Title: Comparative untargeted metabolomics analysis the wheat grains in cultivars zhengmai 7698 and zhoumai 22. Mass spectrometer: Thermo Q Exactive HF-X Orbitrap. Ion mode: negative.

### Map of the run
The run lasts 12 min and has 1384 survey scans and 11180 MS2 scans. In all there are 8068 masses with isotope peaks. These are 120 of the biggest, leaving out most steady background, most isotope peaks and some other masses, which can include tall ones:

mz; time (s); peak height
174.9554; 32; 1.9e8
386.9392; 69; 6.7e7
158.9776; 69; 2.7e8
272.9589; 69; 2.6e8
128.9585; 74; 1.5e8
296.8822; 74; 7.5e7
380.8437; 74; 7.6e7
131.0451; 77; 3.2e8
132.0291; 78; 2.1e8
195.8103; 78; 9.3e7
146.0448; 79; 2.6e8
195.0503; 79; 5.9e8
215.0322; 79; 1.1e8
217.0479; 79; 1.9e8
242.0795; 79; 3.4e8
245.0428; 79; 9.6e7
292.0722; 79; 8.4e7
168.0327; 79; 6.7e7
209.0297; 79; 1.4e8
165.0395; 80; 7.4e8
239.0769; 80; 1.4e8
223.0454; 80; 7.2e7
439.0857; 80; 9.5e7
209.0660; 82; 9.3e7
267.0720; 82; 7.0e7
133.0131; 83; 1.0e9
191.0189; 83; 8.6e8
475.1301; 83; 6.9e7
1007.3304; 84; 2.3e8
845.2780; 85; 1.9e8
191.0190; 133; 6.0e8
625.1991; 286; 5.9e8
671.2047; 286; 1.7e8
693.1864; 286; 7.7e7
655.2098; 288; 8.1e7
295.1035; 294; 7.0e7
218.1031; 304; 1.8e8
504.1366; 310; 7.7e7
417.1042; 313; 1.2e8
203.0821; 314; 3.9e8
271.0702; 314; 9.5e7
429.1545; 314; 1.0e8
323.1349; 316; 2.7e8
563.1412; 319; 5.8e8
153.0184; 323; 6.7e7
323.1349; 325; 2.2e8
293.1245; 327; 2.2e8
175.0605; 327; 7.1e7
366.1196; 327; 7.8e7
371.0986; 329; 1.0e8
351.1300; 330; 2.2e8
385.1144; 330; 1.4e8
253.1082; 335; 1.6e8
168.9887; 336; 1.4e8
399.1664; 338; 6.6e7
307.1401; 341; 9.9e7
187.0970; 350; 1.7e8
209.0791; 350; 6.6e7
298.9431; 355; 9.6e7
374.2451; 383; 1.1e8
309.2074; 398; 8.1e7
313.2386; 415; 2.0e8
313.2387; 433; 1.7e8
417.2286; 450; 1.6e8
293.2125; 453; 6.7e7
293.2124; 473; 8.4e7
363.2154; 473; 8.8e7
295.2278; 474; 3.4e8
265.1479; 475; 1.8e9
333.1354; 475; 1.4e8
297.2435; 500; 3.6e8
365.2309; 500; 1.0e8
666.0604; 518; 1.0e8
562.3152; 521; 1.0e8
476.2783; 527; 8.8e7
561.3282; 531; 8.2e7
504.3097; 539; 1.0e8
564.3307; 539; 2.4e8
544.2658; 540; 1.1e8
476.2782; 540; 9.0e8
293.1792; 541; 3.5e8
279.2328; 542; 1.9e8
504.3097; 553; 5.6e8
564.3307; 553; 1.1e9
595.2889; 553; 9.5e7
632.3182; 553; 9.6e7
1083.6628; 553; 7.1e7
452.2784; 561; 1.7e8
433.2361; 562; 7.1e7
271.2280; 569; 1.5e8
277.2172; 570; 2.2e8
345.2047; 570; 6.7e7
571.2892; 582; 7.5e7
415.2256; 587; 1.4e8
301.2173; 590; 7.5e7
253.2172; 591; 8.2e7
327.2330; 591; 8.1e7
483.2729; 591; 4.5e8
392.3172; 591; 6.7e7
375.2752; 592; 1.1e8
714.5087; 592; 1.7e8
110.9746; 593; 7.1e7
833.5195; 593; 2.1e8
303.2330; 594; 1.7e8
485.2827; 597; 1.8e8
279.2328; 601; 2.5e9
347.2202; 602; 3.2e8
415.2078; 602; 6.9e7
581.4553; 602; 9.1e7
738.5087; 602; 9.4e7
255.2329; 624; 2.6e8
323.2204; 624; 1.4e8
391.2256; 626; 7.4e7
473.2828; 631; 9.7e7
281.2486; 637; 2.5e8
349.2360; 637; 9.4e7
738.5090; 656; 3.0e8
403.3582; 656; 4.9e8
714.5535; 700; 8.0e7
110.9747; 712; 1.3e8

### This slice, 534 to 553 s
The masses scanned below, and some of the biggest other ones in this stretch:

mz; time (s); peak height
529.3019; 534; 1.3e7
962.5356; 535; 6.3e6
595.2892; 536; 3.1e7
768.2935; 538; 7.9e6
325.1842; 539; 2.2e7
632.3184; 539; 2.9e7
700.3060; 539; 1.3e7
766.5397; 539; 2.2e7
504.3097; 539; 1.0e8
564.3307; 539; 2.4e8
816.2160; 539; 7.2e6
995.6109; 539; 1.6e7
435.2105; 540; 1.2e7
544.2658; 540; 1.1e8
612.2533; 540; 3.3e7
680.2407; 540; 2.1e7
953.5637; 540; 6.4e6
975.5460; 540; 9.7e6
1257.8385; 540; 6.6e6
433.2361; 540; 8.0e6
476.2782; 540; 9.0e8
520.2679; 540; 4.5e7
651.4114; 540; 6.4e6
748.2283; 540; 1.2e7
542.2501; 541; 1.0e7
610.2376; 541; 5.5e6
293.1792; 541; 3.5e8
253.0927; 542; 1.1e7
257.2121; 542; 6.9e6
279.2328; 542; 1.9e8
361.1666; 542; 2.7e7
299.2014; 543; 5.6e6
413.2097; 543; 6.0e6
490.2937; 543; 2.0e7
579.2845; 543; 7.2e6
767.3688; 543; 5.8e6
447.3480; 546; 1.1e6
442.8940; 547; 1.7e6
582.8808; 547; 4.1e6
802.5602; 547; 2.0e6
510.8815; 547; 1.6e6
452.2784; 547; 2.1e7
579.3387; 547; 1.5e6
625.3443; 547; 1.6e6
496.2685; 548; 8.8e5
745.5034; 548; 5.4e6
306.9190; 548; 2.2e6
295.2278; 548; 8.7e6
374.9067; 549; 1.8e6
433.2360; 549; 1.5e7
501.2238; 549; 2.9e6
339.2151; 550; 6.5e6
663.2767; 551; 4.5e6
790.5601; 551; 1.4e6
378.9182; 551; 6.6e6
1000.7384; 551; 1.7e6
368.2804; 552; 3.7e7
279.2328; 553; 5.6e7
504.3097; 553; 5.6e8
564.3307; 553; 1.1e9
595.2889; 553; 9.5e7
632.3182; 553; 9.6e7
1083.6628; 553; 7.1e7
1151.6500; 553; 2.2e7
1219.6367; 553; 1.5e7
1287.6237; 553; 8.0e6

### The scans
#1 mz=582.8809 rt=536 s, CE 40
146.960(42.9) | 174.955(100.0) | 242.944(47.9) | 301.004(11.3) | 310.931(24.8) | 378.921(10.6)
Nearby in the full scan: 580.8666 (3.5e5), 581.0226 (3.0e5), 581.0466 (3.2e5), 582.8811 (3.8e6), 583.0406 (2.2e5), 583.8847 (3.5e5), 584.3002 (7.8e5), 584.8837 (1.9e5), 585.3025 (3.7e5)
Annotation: Likely inorganic or metal-containing ion.

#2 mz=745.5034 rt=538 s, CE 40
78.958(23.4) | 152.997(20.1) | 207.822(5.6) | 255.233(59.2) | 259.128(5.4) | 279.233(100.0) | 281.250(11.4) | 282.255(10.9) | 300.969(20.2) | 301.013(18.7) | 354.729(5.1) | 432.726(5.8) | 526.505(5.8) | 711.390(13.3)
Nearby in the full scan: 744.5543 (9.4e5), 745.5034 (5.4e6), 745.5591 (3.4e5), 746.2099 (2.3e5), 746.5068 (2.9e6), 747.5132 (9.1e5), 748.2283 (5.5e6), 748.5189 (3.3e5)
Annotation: The ion is C40H74O10P-. This scan alone may not settle the call.

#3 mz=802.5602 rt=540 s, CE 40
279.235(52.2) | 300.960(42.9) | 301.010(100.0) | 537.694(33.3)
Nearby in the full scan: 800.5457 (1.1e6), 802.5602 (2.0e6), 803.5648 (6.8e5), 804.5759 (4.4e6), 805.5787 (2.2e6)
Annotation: A weak lead: PC 34:2, C42H80NO8P, [M+HCOO]-.

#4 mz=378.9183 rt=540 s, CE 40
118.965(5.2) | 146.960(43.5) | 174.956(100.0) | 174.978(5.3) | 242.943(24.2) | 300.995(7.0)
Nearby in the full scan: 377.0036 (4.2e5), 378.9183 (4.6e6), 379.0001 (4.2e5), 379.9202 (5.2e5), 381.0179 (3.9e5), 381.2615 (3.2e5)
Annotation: Likely inorganic or metal-containing ion.

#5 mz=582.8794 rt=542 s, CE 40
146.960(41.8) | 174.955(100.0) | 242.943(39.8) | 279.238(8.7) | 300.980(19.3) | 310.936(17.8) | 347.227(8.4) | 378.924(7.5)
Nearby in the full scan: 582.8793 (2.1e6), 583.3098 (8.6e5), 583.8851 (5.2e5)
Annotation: Likely inorganic or metal-containing ion.

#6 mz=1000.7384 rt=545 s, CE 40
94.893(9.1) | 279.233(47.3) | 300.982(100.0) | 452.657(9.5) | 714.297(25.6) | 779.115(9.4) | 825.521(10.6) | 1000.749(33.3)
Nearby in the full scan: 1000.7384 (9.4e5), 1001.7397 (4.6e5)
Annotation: Tentative composition C59H103NO9P-. Much of the strong signal is not assigned to this ion.

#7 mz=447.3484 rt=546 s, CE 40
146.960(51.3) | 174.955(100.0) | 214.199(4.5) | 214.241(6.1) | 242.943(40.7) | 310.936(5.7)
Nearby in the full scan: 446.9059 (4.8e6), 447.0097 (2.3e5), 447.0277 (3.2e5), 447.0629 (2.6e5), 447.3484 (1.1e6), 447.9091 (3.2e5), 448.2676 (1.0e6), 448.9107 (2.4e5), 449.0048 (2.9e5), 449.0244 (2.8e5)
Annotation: Tentative composition C28H47O4-. Another ion of the same compound would help confirm this. Much of the strong signal is not assigned to this ion. The spectrum may be mixed.

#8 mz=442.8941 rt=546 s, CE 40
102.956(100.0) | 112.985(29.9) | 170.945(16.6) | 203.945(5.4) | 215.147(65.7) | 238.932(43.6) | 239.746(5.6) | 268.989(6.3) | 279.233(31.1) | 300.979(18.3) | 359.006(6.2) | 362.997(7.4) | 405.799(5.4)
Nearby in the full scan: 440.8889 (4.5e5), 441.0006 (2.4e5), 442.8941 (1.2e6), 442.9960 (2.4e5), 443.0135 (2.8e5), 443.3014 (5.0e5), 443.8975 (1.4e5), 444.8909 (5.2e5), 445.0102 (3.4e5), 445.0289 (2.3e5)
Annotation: Likely inorganic or metal-containing ion.

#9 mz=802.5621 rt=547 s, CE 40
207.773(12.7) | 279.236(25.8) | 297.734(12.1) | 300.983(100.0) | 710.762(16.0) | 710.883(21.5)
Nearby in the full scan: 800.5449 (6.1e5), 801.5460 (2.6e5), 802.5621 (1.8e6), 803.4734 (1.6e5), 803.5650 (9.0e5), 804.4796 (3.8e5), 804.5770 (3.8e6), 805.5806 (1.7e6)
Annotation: Tentative composition C43H81NO10P-. Much of the strong signal is not assigned to this ion.

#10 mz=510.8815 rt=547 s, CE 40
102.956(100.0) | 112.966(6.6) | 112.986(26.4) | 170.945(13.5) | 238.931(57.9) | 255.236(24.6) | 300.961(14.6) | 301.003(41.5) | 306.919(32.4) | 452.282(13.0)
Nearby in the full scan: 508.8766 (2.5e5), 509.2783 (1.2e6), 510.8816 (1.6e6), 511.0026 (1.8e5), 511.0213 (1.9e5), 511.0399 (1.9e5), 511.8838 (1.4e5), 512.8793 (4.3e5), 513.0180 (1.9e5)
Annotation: Likely inorganic or metal-containing ion.

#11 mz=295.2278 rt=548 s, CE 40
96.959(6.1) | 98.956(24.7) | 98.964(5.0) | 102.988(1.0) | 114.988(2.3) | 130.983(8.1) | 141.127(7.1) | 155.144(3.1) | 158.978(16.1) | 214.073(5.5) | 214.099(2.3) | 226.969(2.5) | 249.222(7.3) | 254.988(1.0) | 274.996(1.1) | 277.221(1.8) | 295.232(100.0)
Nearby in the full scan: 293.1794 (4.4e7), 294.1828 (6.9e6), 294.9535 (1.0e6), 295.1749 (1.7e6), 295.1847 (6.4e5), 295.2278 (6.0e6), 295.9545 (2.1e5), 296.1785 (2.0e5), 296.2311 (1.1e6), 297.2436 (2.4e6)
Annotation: Unassigned.

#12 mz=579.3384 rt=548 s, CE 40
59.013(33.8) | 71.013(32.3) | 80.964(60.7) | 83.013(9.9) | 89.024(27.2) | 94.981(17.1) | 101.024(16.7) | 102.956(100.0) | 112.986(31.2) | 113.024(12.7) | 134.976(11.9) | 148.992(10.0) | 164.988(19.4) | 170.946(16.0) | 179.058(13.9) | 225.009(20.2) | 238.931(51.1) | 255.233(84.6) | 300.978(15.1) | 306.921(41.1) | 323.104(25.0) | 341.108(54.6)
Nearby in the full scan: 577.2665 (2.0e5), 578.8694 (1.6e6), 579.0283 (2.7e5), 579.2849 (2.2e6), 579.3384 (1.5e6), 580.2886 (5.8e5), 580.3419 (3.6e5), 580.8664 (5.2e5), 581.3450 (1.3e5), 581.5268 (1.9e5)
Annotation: Tentative composition C28H51O12-. The spectrum may be mixed.

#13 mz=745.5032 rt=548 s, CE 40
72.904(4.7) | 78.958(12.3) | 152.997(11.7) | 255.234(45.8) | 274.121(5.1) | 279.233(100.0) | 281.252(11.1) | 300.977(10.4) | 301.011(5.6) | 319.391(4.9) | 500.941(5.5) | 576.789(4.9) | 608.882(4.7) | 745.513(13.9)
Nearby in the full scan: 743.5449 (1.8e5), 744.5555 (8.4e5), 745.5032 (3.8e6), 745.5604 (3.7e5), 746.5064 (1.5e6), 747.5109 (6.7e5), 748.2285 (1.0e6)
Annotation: The ion is C40H74O10P-. This scan alone may not settle the call.

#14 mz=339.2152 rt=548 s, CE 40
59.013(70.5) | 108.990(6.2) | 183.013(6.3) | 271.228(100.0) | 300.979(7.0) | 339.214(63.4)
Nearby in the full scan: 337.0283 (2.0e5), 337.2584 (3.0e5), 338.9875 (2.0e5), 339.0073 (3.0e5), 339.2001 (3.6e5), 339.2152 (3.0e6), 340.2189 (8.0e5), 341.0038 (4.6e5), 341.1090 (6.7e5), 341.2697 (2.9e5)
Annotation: The ion is C17H32NaO5-. Another ion of the same compound would help confirm this.

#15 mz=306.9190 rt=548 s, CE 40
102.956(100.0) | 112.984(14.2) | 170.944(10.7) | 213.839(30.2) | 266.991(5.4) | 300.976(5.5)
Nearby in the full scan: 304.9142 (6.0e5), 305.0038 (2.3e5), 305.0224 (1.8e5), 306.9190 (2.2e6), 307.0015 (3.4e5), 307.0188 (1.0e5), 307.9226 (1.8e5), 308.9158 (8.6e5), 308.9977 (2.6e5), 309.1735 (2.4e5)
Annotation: Likely inorganic or metal-containing ion.

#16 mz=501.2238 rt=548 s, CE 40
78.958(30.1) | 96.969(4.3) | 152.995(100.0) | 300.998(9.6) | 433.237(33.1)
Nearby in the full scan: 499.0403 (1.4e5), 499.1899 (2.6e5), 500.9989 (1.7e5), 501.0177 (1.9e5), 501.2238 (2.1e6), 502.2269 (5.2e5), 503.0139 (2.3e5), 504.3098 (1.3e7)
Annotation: Likely the lipid LPA 18:2 (C21H39O7P, [M-H+HCOONa]-). Another ion of the same compound would help confirm this.
Peaks: 96.969 H2O4P- | 78.958 O3P-

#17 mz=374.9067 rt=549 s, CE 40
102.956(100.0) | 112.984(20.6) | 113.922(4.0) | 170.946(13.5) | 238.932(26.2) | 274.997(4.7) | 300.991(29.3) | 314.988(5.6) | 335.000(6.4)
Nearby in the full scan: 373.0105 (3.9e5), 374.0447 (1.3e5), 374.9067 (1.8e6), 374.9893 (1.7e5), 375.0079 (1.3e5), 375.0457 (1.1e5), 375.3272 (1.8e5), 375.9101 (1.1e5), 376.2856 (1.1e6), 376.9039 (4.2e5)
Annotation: Probably not a sample metabolite as such: salt cluster ion, C5H5O10ClNa5-. This scan alone may not settle the call.

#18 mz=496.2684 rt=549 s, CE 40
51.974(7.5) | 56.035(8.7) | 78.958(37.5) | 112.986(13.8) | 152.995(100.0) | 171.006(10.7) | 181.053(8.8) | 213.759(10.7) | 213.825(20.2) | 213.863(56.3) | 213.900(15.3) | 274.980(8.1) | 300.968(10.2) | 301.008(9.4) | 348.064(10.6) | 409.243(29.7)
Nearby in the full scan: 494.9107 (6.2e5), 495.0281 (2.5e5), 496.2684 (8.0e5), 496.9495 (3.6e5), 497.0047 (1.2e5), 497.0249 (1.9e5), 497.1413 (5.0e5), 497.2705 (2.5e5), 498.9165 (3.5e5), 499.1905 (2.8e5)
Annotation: The ion is C22H43NO9P-.

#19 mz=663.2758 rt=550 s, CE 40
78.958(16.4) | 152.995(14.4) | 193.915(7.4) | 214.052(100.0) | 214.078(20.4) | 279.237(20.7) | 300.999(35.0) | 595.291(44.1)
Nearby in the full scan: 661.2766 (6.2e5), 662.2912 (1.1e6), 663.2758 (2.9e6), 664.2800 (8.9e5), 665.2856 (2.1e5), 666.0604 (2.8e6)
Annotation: A weak lead: LPI 18:2, C27H49O12P, [M-H+HCOONa]-. Another ion of the same compound would help confirm this.
Peaks: 214.078 C17H10-• | 78.958 O3P-

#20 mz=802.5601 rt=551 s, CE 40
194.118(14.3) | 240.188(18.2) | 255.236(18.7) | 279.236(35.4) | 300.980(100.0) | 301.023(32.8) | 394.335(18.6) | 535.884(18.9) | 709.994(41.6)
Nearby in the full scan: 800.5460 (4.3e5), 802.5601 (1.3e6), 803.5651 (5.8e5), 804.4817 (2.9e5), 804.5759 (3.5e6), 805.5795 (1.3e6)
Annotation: Tentative composition C43H81NO10P-.

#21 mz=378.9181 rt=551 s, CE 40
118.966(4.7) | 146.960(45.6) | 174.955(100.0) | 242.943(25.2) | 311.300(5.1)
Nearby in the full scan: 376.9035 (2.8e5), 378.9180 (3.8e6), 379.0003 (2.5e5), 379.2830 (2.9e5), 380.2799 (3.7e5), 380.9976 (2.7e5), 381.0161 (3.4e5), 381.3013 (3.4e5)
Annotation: Likely inorganic or metal-containing ion.

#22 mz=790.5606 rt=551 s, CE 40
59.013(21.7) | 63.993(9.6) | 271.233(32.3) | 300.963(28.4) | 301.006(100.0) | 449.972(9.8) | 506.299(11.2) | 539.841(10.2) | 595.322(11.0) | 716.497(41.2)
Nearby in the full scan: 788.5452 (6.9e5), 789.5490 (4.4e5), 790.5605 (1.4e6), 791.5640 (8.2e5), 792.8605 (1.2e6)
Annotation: Tentative composition C42H81NO10P-.

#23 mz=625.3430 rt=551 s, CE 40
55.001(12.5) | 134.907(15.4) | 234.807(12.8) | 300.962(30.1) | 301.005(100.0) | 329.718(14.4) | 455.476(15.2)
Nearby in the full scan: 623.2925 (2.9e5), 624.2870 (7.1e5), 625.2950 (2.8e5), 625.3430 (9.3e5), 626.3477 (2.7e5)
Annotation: Tentative composition C29H53O14-. This scan alone may not settle the call. Much of the strong signal is not assigned to this ion.

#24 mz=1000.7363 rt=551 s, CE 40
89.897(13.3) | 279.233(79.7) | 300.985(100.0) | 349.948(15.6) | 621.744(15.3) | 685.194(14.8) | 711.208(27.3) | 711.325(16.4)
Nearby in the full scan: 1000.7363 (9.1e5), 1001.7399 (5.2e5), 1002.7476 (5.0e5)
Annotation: Tentative composition C59H103NO9P-. This scan alone may not settle the call.

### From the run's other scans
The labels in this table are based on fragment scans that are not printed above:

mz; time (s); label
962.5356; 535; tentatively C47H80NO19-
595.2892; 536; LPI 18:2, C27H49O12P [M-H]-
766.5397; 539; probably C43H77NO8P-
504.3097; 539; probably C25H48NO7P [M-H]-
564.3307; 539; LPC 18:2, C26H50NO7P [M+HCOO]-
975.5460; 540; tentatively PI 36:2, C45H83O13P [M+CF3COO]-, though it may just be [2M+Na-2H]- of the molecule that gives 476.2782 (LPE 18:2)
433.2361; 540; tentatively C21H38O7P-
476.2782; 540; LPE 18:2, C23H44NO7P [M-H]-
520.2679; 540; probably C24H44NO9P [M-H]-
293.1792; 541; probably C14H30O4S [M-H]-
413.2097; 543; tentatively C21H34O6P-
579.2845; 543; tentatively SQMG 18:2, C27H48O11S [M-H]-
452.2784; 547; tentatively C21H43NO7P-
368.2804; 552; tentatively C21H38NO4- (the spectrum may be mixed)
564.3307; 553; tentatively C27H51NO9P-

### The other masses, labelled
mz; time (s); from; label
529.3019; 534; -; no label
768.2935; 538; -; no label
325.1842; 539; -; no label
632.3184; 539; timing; probably [M+HCOO+HCOONa]- of the molecule that gives 564.3307 (LPC 18:2)
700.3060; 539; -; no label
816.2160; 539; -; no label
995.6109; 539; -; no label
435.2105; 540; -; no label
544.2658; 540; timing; probably [M-H+HCOONa]- of the molecule that gives 476.2782 (LPE 18:2)
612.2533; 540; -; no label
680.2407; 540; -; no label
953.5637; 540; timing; probably [2M-H]- of the molecule that gives 476.2782 (LPE 18:2)
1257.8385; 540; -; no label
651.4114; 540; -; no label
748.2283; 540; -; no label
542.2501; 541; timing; probably [M+Na-2H]- of the molecule that gives 520.2679 (C24H44NO9P)
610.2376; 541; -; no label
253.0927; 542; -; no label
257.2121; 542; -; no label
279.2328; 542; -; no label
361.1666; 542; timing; probably [M-H+HCOONa]- of the molecule that gives 293.1792 (C14H30O4S)
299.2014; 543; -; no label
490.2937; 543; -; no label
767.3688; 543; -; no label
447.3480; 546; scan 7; tentatively C28H47O4- (the spectrum may be mixed)
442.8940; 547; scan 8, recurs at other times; probably an inorganic or metal-containing ion (perhaps background, or a peak's tail)
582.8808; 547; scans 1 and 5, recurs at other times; probably an inorganic or metal-containing ion (perhaps background, or a peak's tail)
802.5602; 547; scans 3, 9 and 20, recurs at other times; tentatively PC 34:2, C42H80NO8P [M+HCOO]- (perhaps background, or a peak's tail)
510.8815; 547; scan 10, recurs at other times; probably an inorganic or metal-containing ion (perhaps background, or a peak's tail)
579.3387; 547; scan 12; tentatively C28H51O12- (the spectrum may be mixed)
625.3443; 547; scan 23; tentatively C29H53O14- (the spectrum may be mixed)
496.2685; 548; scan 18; probably C22H43NO9P-
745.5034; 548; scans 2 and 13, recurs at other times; probably C40H74O10P- (perhaps background, or a peak's tail)
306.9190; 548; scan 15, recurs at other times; probably an inorganic or metal-containing ion (perhaps background, or a peak's tail)
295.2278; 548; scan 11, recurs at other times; no label (perhaps background, or a peak's tail)
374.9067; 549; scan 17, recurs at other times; probably a salt cluster ion (perhaps background, or a peak's tail)
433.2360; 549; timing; probably [M-H]- of the molecule that gives 501.2238 (likely LPA 18:2)
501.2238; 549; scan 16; likely LPA 18:2, C21H39O7P [M-H+HCOONa]-
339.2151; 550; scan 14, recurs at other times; probably C17H32NaO5- (perhaps background, or a peak's tail)
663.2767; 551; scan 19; tentatively LPI 18:2, C27H49O12P [M-H+HCOONa]-
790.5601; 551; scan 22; tentatively C42H81NO10P-
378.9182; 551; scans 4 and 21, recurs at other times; probably an inorganic or metal-containing ion (perhaps background, or a peak's tail)
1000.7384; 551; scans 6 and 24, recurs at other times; tentatively C59H103NO9P- (the spectrum may be mixed) (perhaps background, or a peak's tail)
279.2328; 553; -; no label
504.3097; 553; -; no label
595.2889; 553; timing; probably [M-H]- of the molecule that gives 663.2767 (tentatively LPI 18:2)
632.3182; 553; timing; probably [M-H+HCOONa]- of the molecule that gives 564.3307 (tentatively C27H52NO9P)
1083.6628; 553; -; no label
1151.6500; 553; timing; probably [2M+Na-2H]- of the molecule that gives 564.3307 (tentatively C27H52NO9P)
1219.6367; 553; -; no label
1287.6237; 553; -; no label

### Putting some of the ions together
- At 539 s, 2 masses probably come from one molecule, LPC 18:2 (C26H50NO7P): 564.3307 [M+HCOO]- and 632.3184 [M+HCOO+HCOONa]-.
- At 540 s, 3 masses probably come from one molecule, LPE 18:2 (C23H44NO7P): 476.2782 [M-H]-, 544.2658 [M-H+HCOONa]- and 953.5637 [2M-H]-.
- At 540 s, 2 masses probably come from one molecule, C24H44NO9P: 520.2679 [M-H]- and 542.2501 [M+Na-2H]-.
- At 541 s, 2 masses probably come from one molecule, C14H30O4S: 293.1792 [M-H]- and 361.1666 [M-H+HCOONa]-.
- At 549 s, 2 masses probably come from one molecule, likely LPA 18:2 (C21H39O7P): 501.2238 [M-H+HCOONa]- and 433.2360 [M-H]-.
- At 551 s, 2 masses probably come from one molecule, tentatively LPI 18:2 (C27H49O12P): 663.2767 [M-H+HCOONa]- and 595.2889 [M-H]-.
- At 553 s, 3 masses probably come from one molecule, C27H52NO9P: 564.3307 [M-H]-, 632.3182 [M-H+HCOONa]- and 1151.6500 [2M+Na-2H]-.